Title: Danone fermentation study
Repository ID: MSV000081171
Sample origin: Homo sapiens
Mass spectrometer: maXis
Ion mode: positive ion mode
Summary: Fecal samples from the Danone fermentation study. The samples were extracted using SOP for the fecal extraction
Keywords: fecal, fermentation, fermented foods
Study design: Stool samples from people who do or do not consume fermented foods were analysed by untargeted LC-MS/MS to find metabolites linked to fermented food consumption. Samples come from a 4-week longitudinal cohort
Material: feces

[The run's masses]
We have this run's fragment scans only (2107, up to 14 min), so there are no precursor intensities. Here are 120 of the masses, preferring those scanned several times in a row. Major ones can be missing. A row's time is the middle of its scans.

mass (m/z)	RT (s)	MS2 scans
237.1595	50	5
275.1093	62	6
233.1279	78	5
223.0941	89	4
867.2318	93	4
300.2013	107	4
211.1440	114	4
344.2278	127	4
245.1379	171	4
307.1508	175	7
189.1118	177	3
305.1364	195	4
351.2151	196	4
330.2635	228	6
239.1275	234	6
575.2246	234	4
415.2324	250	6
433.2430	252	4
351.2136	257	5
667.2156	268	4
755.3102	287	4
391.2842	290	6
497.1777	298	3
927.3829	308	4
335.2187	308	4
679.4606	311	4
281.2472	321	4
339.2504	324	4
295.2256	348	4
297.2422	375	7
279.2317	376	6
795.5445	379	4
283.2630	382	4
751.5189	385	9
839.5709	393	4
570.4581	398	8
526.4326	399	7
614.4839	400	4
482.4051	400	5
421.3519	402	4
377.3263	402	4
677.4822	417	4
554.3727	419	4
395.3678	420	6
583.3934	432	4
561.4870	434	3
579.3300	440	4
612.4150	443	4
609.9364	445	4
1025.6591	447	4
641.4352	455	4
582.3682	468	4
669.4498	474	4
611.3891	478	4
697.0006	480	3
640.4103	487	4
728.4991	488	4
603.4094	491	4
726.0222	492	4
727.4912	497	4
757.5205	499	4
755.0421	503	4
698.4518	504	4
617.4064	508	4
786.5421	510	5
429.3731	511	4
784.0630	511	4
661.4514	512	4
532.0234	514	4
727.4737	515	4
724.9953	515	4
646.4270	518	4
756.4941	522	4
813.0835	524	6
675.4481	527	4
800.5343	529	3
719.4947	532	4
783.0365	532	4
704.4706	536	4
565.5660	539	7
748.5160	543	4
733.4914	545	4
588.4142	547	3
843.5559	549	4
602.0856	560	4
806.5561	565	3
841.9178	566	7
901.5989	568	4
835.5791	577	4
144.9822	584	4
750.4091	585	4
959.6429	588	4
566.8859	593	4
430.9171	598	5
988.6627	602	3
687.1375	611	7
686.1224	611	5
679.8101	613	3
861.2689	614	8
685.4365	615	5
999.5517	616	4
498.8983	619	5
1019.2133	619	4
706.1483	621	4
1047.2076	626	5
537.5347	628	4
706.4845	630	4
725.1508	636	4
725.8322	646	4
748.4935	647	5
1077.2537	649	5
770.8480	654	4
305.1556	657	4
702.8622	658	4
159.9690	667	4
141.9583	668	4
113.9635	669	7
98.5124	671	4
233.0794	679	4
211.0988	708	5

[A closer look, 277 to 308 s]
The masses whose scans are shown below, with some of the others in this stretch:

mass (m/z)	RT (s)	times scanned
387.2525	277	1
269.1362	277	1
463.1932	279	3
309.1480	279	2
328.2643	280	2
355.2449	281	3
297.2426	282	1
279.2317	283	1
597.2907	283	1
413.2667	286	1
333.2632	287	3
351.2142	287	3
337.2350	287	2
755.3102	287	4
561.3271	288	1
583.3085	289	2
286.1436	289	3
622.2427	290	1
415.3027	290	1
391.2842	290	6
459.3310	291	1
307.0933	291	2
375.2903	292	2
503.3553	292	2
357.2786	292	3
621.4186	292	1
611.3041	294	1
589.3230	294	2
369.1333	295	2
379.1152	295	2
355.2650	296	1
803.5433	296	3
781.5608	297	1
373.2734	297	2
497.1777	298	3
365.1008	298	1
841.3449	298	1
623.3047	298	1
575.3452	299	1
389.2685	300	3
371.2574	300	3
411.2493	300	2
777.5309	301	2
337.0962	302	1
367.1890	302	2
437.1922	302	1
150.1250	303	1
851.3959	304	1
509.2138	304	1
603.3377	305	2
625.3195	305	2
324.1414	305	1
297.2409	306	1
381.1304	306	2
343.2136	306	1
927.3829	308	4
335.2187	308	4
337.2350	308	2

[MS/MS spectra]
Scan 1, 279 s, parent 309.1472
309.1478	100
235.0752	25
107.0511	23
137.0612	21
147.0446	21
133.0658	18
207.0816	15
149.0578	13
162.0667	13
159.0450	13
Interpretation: The ion is C20H21O3+. A better scan would help confirm this.

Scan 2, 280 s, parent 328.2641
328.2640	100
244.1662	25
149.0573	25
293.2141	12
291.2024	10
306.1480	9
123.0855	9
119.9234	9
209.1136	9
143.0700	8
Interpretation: Not annotated.

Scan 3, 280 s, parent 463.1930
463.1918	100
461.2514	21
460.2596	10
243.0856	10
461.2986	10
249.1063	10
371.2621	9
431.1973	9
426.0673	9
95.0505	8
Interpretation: Unassigned.

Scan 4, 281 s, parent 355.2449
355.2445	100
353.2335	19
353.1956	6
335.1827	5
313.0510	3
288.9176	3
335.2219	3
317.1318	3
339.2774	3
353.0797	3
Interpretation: Ion formula probably C18H36NaO5+. Another ion of the same compound would help confirm this.

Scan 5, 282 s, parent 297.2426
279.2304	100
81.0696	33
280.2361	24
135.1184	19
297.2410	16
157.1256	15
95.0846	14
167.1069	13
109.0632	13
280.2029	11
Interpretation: Ion formula probably C18H33O3+.

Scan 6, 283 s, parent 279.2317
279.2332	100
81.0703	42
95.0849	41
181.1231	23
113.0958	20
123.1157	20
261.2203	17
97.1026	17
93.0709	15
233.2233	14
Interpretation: Losses from the precursor: H2O to 261.2203. Low-mass fragments fit 113.0958 C7H13O+, 95.0849 C7H11+.

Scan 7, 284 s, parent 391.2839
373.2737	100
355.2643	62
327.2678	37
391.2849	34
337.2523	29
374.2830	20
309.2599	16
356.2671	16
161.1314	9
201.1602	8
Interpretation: Tentatively 12-Ketolithocholic acid, CC(CCC(=O)O)C1CCC2C3CCC4CC(O)CCC4(C)C3CC(=O)C12C or a related isomer (C24H38O4, [M+H]+).
Peak formulas, by exact mass:
  161.1314 = C12H17+
  327.2678 = C23H35O+ (loss of CH2O2 + H2O)
  337.2523 = C24H33O+ (loss of 3 H2O)
  373.2737 = C24H37O3+ (loss of H2O)
  391.2849 = precursor
Possible structures for C24H38O4 [M+H]+ (probability):
  12-Ketolithocholic acid, CC(CCC(=O)O)C1CCC2C3CCC4CC(O)CCC4(C)C3CC(=O)C12C 0.12
  3beta-Hydroxy-11-oxo-5beta-cholan-24-oic Acid, CC(CCC(=O)O)C1CCC2C3CCC4CC(O)CCC4(C)C3C(=O)CC12C 0.08
  CC(CCC(=O)O)C1CCC2C3CCC4CCCCC4(C)C3C(=O)C(O)C12C 0.04
  3a,7k-chenodeoxy-cholic-acid, CC(CCC(=O)O)C1CCC2C3C(=O)CC4CC(O)CCC4(C)C3CCC12C 0.04
  not listed 0.72

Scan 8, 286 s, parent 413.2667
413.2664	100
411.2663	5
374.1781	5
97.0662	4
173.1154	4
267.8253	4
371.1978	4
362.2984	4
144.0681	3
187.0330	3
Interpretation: Appears at about the same time as scan 7, and the two masses fit one molecule, C24H38O4, as [M+H]+ there and [M+Na]+ here. So this ion is probably C24H38NaO4+.

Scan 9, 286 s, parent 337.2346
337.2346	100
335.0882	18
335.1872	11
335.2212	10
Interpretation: Ion formula probably C18H34NaO4+. A better scan would help confirm this.

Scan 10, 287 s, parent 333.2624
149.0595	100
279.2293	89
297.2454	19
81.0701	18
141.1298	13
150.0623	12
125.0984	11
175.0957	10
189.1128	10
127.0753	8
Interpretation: Ion formula probably C18H37O5+. A better scan would help confirm this.

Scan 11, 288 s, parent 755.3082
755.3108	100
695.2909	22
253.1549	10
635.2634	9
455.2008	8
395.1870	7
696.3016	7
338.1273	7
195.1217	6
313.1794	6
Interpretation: Ion formula probably C34H52NaO17+.

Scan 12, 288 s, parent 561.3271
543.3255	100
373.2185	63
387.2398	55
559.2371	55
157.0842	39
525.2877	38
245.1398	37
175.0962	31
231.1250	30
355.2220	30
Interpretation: The ion is C28H49O11+. A better scan would help confirm this. Much of the strong signal is not assigned to this ion.

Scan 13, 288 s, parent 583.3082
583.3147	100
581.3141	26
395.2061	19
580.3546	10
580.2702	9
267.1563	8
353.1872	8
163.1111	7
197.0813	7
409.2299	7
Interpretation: Low-mass fragments fit 163.1111 C11H15O+.

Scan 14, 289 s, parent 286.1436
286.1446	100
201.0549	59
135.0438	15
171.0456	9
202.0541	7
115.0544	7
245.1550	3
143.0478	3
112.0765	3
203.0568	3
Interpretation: The ion is C17H20NO3+. A better scan would help confirm this.
Peak formulas, by exact mass:
  112.0765 = C6H10NO+
  115.0544 = C9H7+
  135.0438 = C8H7O2+
  201.0549 = C12H9O3+ (loss of C5H11N)
  286.1446 = precursor

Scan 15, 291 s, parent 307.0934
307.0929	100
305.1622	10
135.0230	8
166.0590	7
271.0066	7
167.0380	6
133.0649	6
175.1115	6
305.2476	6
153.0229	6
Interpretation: Ion formula probably C17H16NaO4+.

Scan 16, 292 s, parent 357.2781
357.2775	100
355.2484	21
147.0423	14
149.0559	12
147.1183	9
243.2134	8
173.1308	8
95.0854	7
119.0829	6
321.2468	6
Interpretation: The ion is C24H37O2+. A better scan would help confirm this.

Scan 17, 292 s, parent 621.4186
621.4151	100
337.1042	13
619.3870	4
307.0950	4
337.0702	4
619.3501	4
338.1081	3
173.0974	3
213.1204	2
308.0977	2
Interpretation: Ion formula probably C30H62NaO11+. Another ion of the same compound would help confirm this.

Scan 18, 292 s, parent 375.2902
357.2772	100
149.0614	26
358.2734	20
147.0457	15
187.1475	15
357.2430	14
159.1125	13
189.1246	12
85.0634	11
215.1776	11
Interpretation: The ion is C24H39O3+. A better scan would help confirm this.

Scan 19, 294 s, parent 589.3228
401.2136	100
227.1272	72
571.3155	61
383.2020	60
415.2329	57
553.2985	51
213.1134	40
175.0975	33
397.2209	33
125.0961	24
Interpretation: Ion formula probably C29H49O12+. A better scan would help confirm this.

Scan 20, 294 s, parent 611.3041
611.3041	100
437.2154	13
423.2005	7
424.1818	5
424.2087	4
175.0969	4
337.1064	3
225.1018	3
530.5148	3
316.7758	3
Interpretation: The ion is C29H48NaO12+. A better scan would help confirm this.

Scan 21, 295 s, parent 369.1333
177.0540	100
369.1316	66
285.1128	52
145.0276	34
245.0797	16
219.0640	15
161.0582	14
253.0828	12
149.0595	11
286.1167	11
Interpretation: Putatively curcumin (C21H20O6, [M+H]+): COc1cc(C=CC(=O)CC(=O)C=Cc2ccc(O)c(OC)c2)ccc1O The spectrum does not separate it from COc1cc(C=CC(=O)C=C(O)C=Cc2ccc(O)c(OC)c2)ccc1O. (Diarylheptanoids).
Peak formulas, by exact mass:
  145.0276 = C9H5O2+
  149.0595 = C9H9O2+
  177.0540 = C10H9O3+
  219.0640 = C12H11O4+
  245.0797 = C14H13O4+
  369.1316 = precursor

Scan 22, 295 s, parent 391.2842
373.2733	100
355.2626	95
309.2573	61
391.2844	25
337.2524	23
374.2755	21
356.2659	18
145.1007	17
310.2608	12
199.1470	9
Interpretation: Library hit: 12-Ketolithocholic acid; C24H38O4; [M+H]+; CC(CCC(=O)O)C1CCC2C3CCC4CC(O)CCC4(C)C3CC(=O)C12C. Isomers are not excluded. Belongs to Lipids and lipid-like molecules / Steroids and steroid derivatives.
Peak formulas, by exact mass:
  145.1007 = C11H13+
  199.1470 = C15H19+
  309.2573 = C23H33+
  337.2524 = C24H33O+ (loss of 3 H2O)
  355.2626 = C24H35O2+ (loss of 2 H2O)
  373.2733 = C24H37O3+ (loss of H2O)
  391.2844 = precursor

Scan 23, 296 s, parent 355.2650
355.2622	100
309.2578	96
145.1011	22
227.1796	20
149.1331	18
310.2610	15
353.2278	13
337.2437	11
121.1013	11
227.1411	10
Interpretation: Low-mass fragments fit 145.1011 C11H13+, 121.1013 C9H13+.

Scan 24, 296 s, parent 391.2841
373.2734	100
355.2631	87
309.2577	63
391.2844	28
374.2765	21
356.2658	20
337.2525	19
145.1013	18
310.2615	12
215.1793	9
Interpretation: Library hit: 12-Ketolithocholic acid; C24H38O4; [M+H]+; CC(CCC(=O)O)C1CCC2C3CCC4CC(O)CCC4(C)C3CC(=O)C12C.
Peak formulas, by exact mass:
  145.1013 = C11H13+
  215.1793 = C16H23+
  309.2577 = C23H33+
  337.2525 = C24H33O+ (loss of 3 H2O)
  355.2631 = C24H35O2+ (loss of 2 H2O)
  373.2734 = C24H37O3+ (loss of H2O)
  391.2844 = precursor

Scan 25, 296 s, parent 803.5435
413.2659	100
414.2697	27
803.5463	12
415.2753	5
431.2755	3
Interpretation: The ion is C48H76NaO8+. Class: Steroids and steroid derivatives.
Peak formulas, by exact mass:
  413.2659 = C24H38NaO4+
  803.5463 = precursor

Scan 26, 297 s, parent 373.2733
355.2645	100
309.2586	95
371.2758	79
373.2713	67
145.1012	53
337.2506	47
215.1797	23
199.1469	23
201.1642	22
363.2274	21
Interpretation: The ion is C24H37O3+.

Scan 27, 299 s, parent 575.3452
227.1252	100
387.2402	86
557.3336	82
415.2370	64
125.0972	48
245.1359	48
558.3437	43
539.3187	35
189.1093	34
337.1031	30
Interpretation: No annotation.

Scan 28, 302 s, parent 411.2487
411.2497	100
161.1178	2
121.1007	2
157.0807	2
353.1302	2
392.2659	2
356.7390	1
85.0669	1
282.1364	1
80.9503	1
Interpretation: Ion formula probably C24H36NaO4+. A better scan would help confirm this.

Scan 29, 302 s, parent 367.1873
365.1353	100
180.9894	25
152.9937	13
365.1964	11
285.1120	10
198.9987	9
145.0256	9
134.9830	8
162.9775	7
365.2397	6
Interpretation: Ion formula probably C16H32O7P+. A better scan would help confirm this. Much of the strong signal is not assigned to this ion.

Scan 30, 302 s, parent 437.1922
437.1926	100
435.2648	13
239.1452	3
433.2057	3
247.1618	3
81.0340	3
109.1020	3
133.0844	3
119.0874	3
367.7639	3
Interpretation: Ion formula probably C24H30NaO6+. A better scan would help confirm this.

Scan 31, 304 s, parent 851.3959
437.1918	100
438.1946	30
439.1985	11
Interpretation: Ion formula probably C48H60NaO12+.
Peak formulas, by exact mass:
  437.1918 = C24H30NaO6+

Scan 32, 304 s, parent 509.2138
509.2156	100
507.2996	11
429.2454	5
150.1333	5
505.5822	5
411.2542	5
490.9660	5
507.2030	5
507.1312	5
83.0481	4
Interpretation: Ion formula probably C27H34NaO8+.

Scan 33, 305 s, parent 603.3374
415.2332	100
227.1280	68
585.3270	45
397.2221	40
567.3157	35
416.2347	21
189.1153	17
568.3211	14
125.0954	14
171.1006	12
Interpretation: Ion formula probably C30H51O12+.
Peak formulas, by exact mass:
  125.0954 = C8H13O+
  171.1006 = C9H15O3+
  227.1280 = C12H19O4+
  397.2221 = C21H33O7+
  415.2332 = C21H35O8+
  567.3157 = C30H47O10+ (loss of 2 H2O)
  585.3270 = C30H49O11+ (loss of H2O)

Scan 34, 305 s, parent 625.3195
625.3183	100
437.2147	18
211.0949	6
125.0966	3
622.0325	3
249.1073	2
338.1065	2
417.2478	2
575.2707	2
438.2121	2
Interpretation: Ion formula probably C30H50NaO12+. A better scan would help confirm this.
Peak formulas, by exact mass:
  125.0966 = C8H13O+
  417.2478 = C21H37O8+
  437.2147 = C21H34NaO8+
  625.3183 = precursor
Possible structures for C30H50O12 [M+Na]+ (probability):
  CC(CC(=O)O)OC1OC(COC(=O)C(C)(C)C)C(OC(=O)C(C)(C)C)C(OC(=O)C(C)(C)C)C1OC(=O)C(C)(C)C 0.14
  not listed 0.86

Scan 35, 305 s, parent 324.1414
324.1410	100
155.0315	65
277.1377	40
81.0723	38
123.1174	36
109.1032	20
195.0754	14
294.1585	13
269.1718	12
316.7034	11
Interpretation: The ion is C14H23NNaO6+. A better scan would help confirm this.

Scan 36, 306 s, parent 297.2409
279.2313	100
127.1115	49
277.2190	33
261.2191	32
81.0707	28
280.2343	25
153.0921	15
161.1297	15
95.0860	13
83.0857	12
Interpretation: Ion formula probably C18H33O3+. A better scan would help confirm this.
Peak formulas, by exact mass:
  81.0707 = C6H9+
  83.0857 = C6H11+
  95.0860 = C7H11+
  127.1115 = C8H15O+
  279.2313 = C18H31O2+ (loss of H2O)

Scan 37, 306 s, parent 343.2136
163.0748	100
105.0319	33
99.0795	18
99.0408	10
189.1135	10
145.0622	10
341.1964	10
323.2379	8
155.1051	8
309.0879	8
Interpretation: No annotation.

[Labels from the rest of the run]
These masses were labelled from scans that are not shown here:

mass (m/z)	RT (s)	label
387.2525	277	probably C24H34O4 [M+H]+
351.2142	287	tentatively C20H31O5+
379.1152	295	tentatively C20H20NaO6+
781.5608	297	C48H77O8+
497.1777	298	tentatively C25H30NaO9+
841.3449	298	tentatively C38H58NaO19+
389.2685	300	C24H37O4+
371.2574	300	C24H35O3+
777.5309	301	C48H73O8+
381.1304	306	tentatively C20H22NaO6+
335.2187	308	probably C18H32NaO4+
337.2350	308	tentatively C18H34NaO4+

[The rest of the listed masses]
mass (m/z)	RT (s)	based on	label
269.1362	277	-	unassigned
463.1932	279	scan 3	unassigned
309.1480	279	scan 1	probably C20H21O3+
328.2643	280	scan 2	unassigned
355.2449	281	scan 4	tentatively C18H36NaO5+
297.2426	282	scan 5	tentatively C18H33O3+
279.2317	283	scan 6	unassigned
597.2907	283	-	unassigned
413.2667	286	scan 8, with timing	probably [M+Na]+ of the molecule that gives 391.2842 (putatively 12-Ketolithocholic acid)
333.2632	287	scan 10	tentatively C18H37O5+
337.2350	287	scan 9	tentatively C18H34NaO4+
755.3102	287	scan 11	tentatively C34H52NaO17+
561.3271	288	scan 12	probably C28H49O11+ (the spectrum may be mixed)
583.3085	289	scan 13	unassigned
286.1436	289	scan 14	probably C17H20NO3+
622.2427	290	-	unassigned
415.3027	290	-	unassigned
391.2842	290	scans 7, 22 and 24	putatively 12-Ketolithocholic acid, C24H38O4 [M+H]+
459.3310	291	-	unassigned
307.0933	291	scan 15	tentatively C17H16NaO4+
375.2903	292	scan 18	probably C24H39O3+
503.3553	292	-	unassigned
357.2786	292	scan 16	probably C24H37O2+
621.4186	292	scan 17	tentatively C30H62NaO11+
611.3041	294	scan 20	probably C29H48NaO12+
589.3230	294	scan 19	tentatively C29H49O12+
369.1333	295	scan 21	putatively curcumin or an isomer, C21H20O6 [M+H]+
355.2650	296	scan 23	unassigned
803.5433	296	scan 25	C48H76NaO8+
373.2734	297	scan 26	probably C24H37O3+
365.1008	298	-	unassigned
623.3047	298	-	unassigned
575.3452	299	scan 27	unassigned
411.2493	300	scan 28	tentatively C24H36NaO4+
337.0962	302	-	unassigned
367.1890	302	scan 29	tentatively C16H32O7P+ (the spectrum may be mixed)
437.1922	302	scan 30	tentatively C24H30NaO6+
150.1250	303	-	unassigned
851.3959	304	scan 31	tentatively C48H60NaO12+
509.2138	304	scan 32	tentatively C27H34NaO8+
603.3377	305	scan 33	tentatively C30H51O12+
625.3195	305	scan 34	tentatively C30H50NaO12+
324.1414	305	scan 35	probably C14H23NNaO6+
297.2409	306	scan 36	tentatively C18H33O3+
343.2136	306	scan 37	unassigned
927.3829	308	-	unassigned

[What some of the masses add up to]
- At 290 s, 2 masses probably come from one molecule, putatively 12-Ketolithocholic acid (C24H38O4): 391.2842 [M+H]+ and 413.2667 [M+Na]+.